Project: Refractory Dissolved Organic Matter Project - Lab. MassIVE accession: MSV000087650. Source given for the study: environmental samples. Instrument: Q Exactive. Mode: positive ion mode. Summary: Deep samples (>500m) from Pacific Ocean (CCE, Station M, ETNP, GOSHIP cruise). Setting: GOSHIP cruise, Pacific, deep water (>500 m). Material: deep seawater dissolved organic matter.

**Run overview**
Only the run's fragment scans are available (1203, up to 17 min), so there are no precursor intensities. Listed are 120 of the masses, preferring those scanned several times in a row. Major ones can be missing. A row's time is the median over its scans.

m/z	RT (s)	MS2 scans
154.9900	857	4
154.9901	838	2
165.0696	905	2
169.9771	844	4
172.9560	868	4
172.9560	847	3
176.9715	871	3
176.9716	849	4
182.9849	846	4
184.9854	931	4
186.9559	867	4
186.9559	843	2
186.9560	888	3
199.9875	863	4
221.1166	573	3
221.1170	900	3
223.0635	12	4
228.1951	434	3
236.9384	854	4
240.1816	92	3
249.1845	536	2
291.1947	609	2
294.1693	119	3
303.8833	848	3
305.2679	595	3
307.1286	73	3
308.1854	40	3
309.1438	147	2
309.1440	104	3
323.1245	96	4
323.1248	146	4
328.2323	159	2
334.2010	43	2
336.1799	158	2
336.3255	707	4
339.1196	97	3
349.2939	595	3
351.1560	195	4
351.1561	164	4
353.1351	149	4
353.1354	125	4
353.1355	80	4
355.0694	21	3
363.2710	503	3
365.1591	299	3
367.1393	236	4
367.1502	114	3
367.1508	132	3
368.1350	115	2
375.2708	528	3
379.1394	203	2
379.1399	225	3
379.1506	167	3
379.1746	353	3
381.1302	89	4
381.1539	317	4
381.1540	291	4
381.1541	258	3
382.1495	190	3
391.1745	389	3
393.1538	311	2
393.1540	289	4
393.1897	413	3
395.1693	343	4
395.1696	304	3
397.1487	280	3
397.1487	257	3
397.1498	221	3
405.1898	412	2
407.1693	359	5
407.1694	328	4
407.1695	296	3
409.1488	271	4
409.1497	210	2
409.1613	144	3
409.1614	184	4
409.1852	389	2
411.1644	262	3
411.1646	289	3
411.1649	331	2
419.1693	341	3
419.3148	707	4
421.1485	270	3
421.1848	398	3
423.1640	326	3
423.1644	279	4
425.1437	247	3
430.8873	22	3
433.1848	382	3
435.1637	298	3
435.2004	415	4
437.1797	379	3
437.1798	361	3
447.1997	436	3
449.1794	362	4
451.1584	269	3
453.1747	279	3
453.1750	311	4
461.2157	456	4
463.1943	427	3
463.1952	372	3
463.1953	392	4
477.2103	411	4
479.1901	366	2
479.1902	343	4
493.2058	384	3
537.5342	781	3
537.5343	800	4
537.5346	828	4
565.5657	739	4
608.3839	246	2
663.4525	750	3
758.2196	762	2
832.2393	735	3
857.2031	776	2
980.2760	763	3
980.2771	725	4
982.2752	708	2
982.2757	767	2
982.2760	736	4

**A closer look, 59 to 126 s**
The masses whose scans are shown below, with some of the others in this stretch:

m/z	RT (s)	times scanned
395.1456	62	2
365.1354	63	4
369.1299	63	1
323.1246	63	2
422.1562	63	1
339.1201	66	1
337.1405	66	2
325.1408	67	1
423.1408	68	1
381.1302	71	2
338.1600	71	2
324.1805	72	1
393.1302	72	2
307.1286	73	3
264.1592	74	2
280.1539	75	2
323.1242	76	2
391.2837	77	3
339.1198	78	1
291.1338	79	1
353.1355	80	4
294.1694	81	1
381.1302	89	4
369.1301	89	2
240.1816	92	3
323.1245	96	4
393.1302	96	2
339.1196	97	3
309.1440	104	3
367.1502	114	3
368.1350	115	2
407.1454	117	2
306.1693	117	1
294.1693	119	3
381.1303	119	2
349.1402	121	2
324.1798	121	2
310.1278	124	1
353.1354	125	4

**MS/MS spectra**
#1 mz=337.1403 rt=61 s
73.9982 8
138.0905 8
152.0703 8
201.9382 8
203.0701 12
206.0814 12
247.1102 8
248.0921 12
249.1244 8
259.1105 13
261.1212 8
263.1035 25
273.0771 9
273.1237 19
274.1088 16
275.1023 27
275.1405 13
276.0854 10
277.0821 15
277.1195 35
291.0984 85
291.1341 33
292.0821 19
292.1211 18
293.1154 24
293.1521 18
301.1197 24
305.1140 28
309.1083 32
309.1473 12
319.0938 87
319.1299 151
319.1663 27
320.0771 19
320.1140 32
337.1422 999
Mass differences fit H2O to 319.1299, CH2O2 to 291.1341, C2H6O to 291.0984, C2H4O2 to 277.1195. By mass alone: 152.0703 C8H10NO2+, 138.0905 C8H12NO+. No formula scored well. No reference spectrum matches.

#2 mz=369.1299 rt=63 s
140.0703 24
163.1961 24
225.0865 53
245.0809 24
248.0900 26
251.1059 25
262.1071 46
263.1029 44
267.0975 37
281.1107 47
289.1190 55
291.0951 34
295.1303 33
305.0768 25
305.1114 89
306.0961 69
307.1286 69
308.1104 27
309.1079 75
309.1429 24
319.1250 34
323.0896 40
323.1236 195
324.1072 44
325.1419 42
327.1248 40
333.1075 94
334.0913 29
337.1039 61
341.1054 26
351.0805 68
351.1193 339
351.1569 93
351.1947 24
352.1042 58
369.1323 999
Mass differences fit H2O to 351.1193, 2 H2O to 333.1075, CH2O2 to 323.1236, C2H4O2 to 309.1079. By mass alone: 140.0703 C7H10NO2+. No formula scored well. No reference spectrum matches.

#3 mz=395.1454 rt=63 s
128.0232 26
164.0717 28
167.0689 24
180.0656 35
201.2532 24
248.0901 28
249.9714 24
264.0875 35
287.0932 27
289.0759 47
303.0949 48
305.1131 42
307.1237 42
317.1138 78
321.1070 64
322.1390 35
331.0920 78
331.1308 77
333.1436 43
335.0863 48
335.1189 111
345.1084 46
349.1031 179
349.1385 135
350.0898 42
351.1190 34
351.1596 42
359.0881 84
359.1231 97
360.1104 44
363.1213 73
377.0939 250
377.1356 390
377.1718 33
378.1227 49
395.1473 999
Mass differences fit 2 H2O to 359.1231, CH2O2 to 349.1385, C2H6O to 349.1031. No formula scored well. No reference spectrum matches.

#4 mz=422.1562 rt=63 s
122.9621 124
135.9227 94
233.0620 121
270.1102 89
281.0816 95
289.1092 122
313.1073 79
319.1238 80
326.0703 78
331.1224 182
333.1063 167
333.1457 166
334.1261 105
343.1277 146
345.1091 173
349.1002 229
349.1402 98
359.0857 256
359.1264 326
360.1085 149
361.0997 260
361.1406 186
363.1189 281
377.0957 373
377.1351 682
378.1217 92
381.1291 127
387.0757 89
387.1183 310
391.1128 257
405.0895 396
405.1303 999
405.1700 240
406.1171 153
Mass differences fit CH5N to 391.1128, H2O + NH3 to 387.1183, CH3NO to 377.1351. No formula scored well. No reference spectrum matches.

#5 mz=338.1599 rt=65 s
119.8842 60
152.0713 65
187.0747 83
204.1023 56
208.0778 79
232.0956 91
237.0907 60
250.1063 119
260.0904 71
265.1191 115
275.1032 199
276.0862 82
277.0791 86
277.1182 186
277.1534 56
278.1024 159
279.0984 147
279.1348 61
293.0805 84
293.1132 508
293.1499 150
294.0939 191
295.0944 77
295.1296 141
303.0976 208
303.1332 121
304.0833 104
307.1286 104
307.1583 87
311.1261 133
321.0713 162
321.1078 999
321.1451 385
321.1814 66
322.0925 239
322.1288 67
Reads as metal adduct ion.

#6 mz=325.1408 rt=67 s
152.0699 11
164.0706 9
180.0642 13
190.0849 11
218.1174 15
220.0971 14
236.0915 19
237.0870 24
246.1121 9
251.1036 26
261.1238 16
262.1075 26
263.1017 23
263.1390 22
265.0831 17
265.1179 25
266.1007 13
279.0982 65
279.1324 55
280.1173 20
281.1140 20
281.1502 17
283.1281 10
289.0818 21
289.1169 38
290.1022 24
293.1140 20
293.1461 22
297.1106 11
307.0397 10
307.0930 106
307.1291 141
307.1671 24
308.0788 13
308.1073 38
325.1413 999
Mass differences fit H2O to 307.1291, CH4O to 293.1140, H2O + NH3 to 290.1022, C2H6O to 279.0982. By mass alone: 152.0699 C8H10NO2+. No formula scored well. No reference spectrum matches.

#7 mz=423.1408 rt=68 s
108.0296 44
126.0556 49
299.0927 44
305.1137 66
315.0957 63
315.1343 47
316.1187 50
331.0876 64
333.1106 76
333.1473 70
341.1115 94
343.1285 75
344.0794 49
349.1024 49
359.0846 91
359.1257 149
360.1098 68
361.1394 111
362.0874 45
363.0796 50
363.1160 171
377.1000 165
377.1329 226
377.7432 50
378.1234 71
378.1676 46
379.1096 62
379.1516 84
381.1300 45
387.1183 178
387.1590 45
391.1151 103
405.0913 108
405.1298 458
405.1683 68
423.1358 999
Mass differences fit H2O to 405.1298, CH4O to 391.1151, 2 H2O to 387.1183. No formula scored well. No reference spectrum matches.

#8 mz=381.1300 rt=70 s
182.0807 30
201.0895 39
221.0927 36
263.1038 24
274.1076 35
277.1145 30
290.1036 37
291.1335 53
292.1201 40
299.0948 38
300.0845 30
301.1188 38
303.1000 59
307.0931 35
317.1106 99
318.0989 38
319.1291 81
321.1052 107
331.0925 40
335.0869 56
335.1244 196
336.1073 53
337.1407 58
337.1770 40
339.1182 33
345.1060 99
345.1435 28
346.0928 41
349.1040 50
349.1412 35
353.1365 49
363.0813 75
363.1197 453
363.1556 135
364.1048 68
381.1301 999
Reads as metal adduct ion.

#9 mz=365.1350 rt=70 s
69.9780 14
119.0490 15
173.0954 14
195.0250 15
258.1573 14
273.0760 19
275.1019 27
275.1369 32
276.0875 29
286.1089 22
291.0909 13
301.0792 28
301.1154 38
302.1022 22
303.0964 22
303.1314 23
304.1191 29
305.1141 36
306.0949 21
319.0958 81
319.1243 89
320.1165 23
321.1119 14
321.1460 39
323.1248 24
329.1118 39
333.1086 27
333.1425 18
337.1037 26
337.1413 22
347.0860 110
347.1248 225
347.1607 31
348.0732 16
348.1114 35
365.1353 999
Mass differences fit H2O to 347.1248, C2H4 to 337.1037, CH4O to 333.1086, C2H4O2 to 305.1141. No formula scored well. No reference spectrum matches.

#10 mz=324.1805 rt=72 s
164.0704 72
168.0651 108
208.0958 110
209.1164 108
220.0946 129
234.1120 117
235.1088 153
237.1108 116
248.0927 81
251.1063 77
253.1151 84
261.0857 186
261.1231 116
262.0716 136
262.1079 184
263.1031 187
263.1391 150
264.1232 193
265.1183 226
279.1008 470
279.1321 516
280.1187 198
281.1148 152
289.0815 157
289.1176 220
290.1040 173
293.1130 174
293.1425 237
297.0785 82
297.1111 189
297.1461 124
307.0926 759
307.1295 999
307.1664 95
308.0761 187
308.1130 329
By mass alone: 168.0651 C8H10NO3+. No formula scored well. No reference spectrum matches.

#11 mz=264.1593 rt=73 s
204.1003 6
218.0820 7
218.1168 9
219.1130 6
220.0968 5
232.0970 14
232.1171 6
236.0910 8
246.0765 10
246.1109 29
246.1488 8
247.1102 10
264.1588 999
Ion formula probably C15H22NO3+. A better scan would help confirm this.

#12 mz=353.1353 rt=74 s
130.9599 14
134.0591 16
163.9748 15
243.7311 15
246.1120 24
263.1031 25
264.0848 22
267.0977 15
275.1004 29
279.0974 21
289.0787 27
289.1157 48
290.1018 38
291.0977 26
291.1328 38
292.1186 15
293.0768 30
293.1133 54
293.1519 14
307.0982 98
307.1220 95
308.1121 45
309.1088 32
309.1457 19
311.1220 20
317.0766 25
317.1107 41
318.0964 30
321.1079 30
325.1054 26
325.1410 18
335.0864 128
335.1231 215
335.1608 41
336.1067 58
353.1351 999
Mass differences fit H2O to 335.1231, CH4O to 321.1079, CH3NO to 308.1121, C2H4O2 to 293.1133. No formula scored well. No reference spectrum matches.

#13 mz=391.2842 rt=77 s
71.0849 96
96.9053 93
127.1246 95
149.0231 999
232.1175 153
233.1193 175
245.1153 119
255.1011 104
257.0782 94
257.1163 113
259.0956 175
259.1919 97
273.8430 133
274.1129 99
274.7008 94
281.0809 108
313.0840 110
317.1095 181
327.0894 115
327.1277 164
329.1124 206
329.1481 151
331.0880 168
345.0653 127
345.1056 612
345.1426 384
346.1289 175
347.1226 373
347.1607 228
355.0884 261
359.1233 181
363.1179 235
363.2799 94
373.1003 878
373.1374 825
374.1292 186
Ion formula probably C24H39O4+.

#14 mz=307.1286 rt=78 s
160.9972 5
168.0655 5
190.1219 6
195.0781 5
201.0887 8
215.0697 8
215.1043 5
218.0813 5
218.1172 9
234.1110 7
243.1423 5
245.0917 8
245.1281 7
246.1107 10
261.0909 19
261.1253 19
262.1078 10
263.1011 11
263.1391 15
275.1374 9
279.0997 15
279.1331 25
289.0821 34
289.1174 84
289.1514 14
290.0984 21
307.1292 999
Composition C15H19N2O5+; not identified further.

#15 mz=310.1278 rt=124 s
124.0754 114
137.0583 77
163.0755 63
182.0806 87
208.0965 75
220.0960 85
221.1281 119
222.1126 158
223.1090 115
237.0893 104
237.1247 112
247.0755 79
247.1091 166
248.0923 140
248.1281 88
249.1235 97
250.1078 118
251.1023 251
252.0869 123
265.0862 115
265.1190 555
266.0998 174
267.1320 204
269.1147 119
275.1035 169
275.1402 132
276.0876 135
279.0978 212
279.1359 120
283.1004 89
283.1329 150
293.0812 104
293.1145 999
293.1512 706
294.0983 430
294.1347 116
By mass alone: 124.0754 C7H10NO+. No formula scored well. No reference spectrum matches.

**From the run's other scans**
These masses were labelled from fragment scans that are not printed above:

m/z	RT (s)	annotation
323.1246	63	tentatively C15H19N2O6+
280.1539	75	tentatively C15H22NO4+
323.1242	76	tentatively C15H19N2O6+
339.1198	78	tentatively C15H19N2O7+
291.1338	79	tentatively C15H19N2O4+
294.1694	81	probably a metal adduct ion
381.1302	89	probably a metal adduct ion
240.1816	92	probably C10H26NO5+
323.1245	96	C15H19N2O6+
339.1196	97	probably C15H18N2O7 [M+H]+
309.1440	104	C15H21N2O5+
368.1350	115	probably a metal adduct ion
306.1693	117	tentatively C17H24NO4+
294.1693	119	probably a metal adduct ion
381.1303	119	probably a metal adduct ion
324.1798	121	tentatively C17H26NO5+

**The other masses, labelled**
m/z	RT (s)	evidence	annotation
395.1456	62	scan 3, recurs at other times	unassigned (perhaps background, or a peak's tail)
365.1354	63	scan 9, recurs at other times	unassigned (perhaps background, or a peak's tail)
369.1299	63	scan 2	unassigned
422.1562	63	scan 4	unassigned
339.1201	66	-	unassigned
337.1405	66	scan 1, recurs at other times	unassigned (perhaps background, or a peak's tail)
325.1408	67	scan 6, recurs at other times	unassigned (perhaps background, or a peak's tail)
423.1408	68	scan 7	unassigned
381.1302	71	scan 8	probably a metal adduct ion
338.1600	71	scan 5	probably a metal adduct ion
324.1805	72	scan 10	unassigned
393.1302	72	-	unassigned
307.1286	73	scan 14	probably C15H19N2O5+
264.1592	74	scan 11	tentatively C15H22NO3+
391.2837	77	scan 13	tentatively C24H39O4+
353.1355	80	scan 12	unassigned
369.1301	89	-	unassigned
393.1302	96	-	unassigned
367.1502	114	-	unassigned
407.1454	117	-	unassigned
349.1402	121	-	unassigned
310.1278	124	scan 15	unassigned
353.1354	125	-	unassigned